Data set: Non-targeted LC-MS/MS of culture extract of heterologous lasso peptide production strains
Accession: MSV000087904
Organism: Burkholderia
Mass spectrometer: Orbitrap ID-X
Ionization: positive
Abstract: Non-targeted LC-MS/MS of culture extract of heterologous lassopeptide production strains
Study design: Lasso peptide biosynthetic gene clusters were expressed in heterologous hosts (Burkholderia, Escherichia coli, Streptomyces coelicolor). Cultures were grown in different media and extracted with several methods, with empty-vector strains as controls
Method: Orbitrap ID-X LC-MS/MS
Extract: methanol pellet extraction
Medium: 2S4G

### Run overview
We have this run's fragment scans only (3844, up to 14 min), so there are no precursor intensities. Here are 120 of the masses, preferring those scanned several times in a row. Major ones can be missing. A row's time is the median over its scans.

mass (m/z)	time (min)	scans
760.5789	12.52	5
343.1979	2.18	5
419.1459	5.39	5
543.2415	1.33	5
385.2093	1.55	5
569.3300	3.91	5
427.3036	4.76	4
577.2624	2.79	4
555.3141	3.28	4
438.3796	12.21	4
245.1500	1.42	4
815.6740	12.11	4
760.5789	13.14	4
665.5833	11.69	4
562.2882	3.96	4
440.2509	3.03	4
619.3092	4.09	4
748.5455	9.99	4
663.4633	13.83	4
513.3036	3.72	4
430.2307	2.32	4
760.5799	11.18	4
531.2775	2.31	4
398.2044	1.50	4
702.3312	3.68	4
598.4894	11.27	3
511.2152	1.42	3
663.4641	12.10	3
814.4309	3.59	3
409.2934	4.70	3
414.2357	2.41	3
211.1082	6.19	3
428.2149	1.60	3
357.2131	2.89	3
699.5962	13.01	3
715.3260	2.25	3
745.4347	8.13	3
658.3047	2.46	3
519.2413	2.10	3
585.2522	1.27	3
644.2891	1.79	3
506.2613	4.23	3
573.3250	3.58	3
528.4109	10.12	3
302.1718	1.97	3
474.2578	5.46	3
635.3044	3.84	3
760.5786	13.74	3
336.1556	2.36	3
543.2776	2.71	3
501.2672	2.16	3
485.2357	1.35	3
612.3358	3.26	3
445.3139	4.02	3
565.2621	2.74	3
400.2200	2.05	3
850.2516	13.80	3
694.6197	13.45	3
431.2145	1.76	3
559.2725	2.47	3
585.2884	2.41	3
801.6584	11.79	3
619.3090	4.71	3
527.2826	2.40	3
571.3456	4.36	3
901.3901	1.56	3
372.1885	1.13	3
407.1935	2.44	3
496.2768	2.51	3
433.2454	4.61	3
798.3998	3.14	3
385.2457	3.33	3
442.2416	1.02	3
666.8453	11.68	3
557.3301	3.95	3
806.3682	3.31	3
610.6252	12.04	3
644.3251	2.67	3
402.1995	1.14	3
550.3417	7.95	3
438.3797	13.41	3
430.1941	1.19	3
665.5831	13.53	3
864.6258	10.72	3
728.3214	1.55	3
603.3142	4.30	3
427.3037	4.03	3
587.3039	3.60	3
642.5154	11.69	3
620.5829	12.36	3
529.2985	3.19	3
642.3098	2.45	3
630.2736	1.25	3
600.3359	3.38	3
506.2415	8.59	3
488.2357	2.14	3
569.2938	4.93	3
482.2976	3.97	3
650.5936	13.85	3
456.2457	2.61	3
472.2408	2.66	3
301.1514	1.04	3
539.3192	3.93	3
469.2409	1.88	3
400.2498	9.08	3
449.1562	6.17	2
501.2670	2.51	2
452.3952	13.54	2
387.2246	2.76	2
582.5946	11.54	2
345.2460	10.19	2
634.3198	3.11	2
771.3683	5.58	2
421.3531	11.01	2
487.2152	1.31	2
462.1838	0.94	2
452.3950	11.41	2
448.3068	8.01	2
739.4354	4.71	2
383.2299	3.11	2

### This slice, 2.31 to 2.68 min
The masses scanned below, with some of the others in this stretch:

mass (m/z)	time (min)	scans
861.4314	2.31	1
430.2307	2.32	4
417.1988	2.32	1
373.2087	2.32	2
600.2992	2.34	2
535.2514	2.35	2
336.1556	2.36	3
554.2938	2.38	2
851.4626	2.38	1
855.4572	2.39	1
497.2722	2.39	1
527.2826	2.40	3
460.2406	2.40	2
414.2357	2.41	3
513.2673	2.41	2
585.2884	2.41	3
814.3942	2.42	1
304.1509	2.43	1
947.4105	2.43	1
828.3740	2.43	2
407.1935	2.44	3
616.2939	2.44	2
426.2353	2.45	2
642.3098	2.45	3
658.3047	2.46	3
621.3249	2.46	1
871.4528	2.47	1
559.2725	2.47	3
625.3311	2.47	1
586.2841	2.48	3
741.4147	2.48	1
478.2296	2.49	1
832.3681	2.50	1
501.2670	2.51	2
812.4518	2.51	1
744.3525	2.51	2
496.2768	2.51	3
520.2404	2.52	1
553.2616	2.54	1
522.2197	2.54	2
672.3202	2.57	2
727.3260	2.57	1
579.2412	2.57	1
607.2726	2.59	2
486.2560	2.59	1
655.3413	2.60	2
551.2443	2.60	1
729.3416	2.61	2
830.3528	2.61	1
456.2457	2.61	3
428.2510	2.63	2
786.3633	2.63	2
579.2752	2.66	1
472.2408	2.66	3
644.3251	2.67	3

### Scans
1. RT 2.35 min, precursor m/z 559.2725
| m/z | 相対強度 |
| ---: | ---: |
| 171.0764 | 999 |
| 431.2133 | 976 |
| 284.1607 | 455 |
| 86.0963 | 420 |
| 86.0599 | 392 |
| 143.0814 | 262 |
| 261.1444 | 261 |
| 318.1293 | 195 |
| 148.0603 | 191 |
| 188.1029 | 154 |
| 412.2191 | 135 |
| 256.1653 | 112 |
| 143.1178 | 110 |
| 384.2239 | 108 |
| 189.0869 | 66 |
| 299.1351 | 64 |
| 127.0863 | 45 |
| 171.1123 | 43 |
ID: Fragments: 431.2133 C18H31N4O8+, 171.0764 C7H11N2O3+. Tentative composition C23H39N6O10+.
Chance of each structure for C23H38N6O10 [M+H]+:
- CC(C)CC(NC(=O)C(CCC(=O)O)NC(=O)C(CCC(N)=O)NC(=O)CNC(=O)C1CC(O)CN1)C(=O)O: 6%
- CCC(C)C(NC(=O)CNC(=O)C1CC(O)CN1C(=O)CCC(N)C(=O)O)C(=O)NC(CCC(N)=O)C(=O)O (in silico): 5%
- other: 89%

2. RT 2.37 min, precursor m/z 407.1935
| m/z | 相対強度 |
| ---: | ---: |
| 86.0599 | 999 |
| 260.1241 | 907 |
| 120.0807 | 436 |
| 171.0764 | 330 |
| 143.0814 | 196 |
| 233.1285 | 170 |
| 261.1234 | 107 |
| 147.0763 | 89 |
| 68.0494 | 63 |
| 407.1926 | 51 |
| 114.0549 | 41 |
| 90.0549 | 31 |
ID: Assigned ions: 260.1241 C10H18N3O5+, 120.0807 C8H10N+, 86.0599 C4H8NO+. Likely formula C19H26N4O6 ([M+H]+, ion C19H27N4O6+).
Chance of each structure for C19H26N4O6 [M+H]+:
- CC(NC(=O)CNC(=O)C1CC(O)CN1C(=O)C(N)Cc1ccccc1)C(=O)O (in silico): 20%
- other: 80%

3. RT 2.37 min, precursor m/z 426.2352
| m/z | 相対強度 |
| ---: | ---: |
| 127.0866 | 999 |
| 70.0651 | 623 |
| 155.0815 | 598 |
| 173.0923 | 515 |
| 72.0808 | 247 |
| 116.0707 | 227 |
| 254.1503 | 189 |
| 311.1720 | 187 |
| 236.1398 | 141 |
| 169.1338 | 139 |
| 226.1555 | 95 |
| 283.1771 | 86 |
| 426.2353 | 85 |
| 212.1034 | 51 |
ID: Assigned ions: 155.0815 C7H11N2O2+, 127.0866 C6H11N2O+, 70.0651 C4H8N+. [M+H]+ of C19H31N5O6; probably CC(C)C(NC(=O)C1CCCN1C(=O)CN)C(=O)NCC(=O)N1CCCC1C(=O)O or a near isomer.

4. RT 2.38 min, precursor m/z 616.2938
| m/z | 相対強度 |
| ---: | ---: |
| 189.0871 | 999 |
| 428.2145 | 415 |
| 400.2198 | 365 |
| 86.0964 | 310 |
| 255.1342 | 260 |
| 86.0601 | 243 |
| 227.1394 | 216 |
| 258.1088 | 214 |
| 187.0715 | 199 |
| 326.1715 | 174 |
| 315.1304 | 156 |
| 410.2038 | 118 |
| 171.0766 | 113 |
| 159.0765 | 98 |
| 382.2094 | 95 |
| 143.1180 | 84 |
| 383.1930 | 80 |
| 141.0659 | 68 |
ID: Likely formula C25H41N7O11 ([M+H]+, ion C25H42N7O11+). A better scan would help confirm this.

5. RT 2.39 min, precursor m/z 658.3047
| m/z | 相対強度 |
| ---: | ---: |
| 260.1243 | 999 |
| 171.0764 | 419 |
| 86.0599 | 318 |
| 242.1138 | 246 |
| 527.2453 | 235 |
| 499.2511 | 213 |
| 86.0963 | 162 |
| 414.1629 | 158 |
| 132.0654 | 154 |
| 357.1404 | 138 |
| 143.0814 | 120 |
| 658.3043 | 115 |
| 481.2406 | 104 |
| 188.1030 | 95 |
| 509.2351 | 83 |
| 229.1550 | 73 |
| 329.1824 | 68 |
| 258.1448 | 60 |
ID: Likely formula C27H43N7O12 ([M+H]+, ion C27H44N7O12+).

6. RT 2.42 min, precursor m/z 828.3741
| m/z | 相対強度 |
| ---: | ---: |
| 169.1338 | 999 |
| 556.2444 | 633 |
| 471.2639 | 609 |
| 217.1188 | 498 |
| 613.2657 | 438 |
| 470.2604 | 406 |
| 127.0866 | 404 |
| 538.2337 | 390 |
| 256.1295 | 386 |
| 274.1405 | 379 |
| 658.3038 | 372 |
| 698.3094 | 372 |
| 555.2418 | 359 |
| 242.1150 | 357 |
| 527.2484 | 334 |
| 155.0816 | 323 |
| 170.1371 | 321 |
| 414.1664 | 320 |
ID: Fragments with one fitting formula: 169.1338 C9H17N2O+, 155.0816 C7H11N2O2+, 127.0866 C6H11N2O+.

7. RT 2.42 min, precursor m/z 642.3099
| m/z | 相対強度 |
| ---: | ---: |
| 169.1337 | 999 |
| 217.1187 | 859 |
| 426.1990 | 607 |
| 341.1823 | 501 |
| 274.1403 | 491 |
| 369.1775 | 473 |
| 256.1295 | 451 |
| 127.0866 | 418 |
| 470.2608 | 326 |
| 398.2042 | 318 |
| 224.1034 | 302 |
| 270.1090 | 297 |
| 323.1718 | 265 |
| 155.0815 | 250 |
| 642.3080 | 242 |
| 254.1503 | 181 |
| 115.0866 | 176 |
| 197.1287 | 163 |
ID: Fragment formulas: 426.1990 C18H28N5O7+, 369.1775 C16H25N4O6+, 341.1823 C15H25N4O5+, 256.1295 C11H18N3O4+, 217.1187 C9H17N2O4+, 169.1337 C9H17N2O+. Likely formula C27H43N7O11 ([M+H]+, ion C27H44N7O11+).

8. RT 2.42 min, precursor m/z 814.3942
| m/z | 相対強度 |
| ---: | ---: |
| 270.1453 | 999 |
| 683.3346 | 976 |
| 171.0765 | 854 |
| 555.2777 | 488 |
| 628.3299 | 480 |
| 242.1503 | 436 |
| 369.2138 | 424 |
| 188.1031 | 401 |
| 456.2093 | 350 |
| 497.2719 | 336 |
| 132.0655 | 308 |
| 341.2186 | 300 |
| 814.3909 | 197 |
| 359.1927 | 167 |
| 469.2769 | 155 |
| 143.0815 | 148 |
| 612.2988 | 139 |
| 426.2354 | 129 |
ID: Fragments with one fitting formula: 171.0765 C7H11N2O3+, 143.0815 C6H11N2O2+, 132.0655 C5H10NO3+.

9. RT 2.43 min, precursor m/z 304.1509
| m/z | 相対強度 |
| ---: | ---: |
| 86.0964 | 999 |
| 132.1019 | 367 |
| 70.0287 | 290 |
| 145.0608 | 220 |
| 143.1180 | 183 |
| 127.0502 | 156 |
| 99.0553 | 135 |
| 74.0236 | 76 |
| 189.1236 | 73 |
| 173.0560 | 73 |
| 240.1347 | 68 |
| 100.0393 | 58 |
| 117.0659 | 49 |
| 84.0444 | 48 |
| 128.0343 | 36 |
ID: Assigned ions: 132.1019 C6H14NO2+, 86.0964 C5H12N+, 70.0287 C3H4NO+. Likely formula C12H21N3O6 ([M+H]+, ion C12H22N3O6+). Likely class: Polypeptides.
Chance of each structure for C12H21N3O6 [M+H]+:
- Asp-Gly-Leu, CC(C)CC(NC(=O)CNC(=O)C(N)CC(=O)O)C(=O)O: 16%
- Asp-Gly-Ile, CCC(C)C(NC(=O)CNC(=O)C(N)CC(=O)O)C(=O)O: 9%
- other: 75%

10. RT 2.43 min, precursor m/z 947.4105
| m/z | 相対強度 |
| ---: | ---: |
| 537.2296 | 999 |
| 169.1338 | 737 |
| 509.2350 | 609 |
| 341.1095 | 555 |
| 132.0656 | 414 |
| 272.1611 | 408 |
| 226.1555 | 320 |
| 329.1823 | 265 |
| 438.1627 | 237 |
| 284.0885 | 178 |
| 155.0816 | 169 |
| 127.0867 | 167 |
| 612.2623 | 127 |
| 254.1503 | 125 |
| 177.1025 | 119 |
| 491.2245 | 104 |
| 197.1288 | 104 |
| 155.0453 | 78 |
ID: Fragments with one fitting formula: 169.1338 C9H17N2O+, 155.0816 C7H11N2O2+, 155.0453 C6H7N2O3+, 132.0656 C5H10NO3+, 127.0867 C6H11N2O+.

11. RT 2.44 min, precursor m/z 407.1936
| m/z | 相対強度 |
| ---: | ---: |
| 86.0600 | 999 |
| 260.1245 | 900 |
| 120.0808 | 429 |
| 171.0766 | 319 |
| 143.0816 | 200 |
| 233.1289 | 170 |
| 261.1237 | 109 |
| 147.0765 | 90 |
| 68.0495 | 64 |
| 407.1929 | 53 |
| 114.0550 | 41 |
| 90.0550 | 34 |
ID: Likely formula C19H26N4O6 ([M+H]+, ion C19H27N4O6+).
Chance of each structure for C19H26N4O6 [M+H]+:
- CC(NC(=O)CNC(=O)C1CC(O)CN1C(=O)C(N)Cc1ccccc1)C(=O)O (in silico): 20%
- other: 80%

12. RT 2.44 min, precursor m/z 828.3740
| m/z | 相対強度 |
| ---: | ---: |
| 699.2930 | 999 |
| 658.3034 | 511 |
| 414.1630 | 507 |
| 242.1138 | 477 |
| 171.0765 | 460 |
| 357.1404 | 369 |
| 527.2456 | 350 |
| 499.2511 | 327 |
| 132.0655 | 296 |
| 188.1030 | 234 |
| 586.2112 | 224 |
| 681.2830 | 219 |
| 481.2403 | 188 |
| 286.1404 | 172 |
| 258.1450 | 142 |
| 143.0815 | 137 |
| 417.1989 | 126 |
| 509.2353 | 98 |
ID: Fragments with one fitting formula: 171.0765 C7H11N2O3+, 143.0815 C6H11N2O2+, 132.0655 C5H10NO3+.

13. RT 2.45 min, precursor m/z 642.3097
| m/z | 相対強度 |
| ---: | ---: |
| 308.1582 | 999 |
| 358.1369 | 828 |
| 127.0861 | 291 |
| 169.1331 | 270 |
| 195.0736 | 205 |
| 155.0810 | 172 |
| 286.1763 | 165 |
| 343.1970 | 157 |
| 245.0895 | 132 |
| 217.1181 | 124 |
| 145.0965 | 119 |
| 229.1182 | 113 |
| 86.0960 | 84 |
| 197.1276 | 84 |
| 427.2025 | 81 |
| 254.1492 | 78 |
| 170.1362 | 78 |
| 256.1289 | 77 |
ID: Likely formula C27H43N7O11 ([M+H]+, ion C27H44N7O11+). A better scan would help confirm this.

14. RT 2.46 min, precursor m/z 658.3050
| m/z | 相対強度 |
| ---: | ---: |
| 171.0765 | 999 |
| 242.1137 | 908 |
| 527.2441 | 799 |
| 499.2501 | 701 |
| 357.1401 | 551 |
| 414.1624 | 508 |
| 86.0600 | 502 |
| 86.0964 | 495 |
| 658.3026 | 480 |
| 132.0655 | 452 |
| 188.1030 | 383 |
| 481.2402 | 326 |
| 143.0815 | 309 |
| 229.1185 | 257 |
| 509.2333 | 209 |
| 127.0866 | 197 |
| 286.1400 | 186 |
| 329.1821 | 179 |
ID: Likely formula C27H43N7O12 ([M+H]+, ion C27H44N7O12+).

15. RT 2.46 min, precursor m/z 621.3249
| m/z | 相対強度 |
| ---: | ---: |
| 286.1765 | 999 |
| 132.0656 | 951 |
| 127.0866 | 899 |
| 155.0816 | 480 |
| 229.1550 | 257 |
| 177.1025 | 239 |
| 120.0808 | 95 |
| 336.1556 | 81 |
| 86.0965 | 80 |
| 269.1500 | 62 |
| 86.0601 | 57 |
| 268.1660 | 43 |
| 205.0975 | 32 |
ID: Ranked ion formulas (unconfirmed): C28H49N2O13+ 0.13. Fragments with one fitting formula: 155.0816 C7H11N2O2+, 132.0656 C5H10NO3+, 127.0866 C6H11N2O+, 120.0808 C8H10N+, 86.0965 C5H12N+.

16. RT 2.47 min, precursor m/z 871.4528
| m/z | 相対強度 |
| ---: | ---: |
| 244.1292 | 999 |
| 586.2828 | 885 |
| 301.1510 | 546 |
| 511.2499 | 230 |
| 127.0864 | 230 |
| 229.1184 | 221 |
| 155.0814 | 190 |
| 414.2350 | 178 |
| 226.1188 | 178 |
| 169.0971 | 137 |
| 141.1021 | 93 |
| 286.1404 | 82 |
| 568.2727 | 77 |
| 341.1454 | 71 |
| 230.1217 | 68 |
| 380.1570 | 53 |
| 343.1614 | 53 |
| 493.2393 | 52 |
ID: Tentative composition C38H59N14O10+. This ion alone may not settle the call.

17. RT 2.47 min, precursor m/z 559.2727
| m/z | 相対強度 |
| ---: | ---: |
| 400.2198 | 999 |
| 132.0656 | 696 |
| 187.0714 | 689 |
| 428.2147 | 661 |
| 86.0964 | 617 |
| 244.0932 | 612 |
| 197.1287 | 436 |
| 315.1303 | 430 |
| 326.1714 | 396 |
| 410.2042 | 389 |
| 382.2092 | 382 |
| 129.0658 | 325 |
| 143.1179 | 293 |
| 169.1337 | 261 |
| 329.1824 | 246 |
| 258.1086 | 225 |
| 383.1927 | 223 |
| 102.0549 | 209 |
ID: Likely formula C23H38N6O10 ([M+H]+, ion C23H39N6O10+). A better scan would help confirm this.

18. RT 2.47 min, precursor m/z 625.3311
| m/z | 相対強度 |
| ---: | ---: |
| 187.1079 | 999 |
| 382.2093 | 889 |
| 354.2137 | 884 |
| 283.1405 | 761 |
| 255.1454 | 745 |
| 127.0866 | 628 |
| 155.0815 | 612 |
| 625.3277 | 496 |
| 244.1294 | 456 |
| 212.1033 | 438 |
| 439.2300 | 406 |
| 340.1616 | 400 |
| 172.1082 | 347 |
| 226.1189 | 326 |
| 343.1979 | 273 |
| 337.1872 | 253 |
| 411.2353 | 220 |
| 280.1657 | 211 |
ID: Fragments with one fitting formula: 172.1082 C7H14N3O2+, 155.0815 C7H11N2O2+, 127.0866 C6H11N2O+.

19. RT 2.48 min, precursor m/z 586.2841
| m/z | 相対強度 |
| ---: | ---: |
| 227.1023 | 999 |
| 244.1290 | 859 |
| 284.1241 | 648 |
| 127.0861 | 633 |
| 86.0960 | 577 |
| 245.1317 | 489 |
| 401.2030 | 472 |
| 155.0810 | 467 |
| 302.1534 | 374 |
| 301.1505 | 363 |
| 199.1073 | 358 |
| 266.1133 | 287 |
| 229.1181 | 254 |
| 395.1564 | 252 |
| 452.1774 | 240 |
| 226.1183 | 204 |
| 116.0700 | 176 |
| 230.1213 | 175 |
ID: Assigned product ions: 284.1241 C12H18N3O5+, 244.1290 C10H18N3O4+, 227.1023 C10H15N2O4+. Likely formula C24H39N7O10 ([M+H]+, ion C24H40N7O10+).

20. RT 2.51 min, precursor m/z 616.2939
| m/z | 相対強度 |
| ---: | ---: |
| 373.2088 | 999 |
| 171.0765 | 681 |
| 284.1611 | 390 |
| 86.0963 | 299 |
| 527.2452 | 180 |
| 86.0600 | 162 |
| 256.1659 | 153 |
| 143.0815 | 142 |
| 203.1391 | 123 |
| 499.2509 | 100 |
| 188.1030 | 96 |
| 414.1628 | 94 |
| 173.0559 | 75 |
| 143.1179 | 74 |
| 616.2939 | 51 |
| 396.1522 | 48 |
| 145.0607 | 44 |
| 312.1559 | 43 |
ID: Assigned ions: 527.2452 C22H35N6O9+, 373.2088 C16H29N4O6+, 171.0765 C7H11N2O3+, 86.0963 C5H12N+. Likely formula C25H41N7O11 ([M+H]+, ion C25H42N7O11+).

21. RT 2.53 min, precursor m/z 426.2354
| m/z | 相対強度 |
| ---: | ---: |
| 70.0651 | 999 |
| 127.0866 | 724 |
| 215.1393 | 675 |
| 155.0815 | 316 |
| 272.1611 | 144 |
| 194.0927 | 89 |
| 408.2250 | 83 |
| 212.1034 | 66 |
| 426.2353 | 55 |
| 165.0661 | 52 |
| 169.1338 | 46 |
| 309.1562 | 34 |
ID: Likely formula C19H31N5O6 ([M+H]+, ion C19H32N5O6+).
Chance of each structure for C19H31N5O6 [M+H]+:
- CC(C)C(NC(=O)C1CCCN1C(=O)C1CCCN1C(=O)CN)C(=O)NCC(=O)O (in silico): 17%
- CC(C)C(NC(=O)C1CCCN1C(=O)CNC(=O)C1CCCN1C(=O)CN)C(=O)O (in silico): 7%
- other: 76%

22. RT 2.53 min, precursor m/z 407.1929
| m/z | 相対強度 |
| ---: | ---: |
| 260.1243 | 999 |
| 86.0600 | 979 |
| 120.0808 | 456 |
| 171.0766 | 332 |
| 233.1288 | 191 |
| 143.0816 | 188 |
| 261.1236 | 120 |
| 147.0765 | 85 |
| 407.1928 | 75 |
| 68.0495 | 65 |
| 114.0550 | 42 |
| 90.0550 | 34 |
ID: Likely formula C19H26N4O6 ([M+H]+, ion C19H27N4O6+). Likely class: Carboxylic acids and derivatives.
Chance of each structure for C19H26N4O6 [M+H]+:
- CC(NC(=O)CNC(=O)C1CC(O)CN1C(=O)C(N)Cc1ccccc1)C(=O)O (in silico): 20%
- other: 80%

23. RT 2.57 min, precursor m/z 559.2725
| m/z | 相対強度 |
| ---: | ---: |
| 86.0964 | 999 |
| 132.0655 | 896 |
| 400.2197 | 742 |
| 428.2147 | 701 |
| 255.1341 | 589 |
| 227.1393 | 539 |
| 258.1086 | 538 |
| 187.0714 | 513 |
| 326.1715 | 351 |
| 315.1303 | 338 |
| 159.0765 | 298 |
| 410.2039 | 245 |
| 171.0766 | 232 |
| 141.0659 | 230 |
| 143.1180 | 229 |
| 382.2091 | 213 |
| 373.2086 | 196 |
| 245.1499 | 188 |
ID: Composition C23H39N6O10+; not identified further. This ion alone may not settle the call.

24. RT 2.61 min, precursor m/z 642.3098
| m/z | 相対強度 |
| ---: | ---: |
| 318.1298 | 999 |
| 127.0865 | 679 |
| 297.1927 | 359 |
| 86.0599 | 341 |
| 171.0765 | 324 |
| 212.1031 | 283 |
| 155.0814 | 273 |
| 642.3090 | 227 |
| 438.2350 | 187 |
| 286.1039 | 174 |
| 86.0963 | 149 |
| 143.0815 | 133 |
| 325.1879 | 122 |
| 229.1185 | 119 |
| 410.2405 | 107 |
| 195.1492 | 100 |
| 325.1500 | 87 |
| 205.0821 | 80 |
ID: Likely formula C27H43N7O11 ([M+H]+, ion C27H44N7O11+). A better scan would help confirm this.

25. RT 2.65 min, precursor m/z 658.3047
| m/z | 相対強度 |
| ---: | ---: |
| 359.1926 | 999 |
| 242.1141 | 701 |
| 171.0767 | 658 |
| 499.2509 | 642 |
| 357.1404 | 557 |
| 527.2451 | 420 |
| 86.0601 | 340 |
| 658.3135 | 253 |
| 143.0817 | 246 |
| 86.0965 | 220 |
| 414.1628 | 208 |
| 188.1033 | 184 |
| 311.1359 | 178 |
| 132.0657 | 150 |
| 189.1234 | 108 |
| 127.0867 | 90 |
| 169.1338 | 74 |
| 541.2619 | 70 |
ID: Assigned product ions: 527.2451 C22H35N6O9+, 171.0767 C7H11N2O3+. Likely formula C27H43N7O12 ([M+H]+, ion C27H44N7O12+).

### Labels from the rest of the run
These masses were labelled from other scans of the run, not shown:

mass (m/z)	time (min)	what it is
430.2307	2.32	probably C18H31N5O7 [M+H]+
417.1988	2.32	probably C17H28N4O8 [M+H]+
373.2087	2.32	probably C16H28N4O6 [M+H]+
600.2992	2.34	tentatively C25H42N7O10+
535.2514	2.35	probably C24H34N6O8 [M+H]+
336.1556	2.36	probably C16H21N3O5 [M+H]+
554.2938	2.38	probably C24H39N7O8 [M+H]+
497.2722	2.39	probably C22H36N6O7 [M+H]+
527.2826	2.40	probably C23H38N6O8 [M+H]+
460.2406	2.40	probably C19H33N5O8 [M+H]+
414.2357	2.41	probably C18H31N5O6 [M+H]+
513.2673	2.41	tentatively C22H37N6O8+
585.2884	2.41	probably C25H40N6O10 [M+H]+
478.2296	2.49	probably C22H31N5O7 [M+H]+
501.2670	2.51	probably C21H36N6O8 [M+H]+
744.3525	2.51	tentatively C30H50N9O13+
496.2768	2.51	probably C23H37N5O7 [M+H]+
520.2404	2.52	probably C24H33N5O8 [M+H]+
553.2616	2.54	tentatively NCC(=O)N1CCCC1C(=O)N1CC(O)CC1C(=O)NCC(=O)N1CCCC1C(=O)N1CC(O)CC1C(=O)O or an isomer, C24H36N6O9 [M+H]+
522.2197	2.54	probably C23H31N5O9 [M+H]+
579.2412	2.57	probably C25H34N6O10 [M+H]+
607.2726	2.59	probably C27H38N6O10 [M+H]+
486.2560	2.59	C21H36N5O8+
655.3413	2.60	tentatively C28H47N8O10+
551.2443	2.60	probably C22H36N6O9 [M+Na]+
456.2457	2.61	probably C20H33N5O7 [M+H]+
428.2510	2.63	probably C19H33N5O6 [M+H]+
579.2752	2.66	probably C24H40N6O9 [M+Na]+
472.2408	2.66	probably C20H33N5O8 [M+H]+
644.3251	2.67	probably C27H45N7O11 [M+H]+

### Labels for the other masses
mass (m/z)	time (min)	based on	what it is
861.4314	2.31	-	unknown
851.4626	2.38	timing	probably [2M+H]+ of the molecule that gives 426.2353 (C19H31N5O6)
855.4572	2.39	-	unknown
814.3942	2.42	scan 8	unknown
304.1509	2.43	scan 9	probably C12H21N3O6 [M+H]+
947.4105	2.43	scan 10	unknown
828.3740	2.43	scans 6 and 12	unknown
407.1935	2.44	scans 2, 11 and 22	probably C19H26N4O6 [M+H]+
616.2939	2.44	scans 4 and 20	probably C25H41N7O11 [M+H]+
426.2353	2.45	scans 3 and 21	likely CC(C)C(NC(=O)C1CCCN1C(=O)CN)C(=O)NCC(=O)N1CCCC1C(=O)O or an isomer, C19H31N5O6 [M+H]+
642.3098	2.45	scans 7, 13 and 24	probably C27H43N7O11 [M+H]+
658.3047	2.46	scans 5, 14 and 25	probably C27H43N7O12 [M+H]+
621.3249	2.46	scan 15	unknown
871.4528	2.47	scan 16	tentatively C38H59N14O10+
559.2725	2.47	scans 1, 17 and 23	probably C23H38N6O10 [M+H]+
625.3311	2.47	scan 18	unknown
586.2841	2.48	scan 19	probably C24H39N7O10 [M+H]+
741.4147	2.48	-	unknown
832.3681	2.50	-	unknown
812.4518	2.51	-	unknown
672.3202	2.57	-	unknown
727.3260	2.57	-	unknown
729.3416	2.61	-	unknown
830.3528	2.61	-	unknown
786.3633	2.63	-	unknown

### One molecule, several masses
- At 2.45 min, 2 masses probably come from one molecule, likely CC(C)C(NC(=O)C1CCCN1C(=O)CN)C(=O)NCC(=O)N1CCCC1C(=O)O or an isomer (C19H31N5O6): 426.2353 [M+H]+ and 851.4626 [2M+H]+.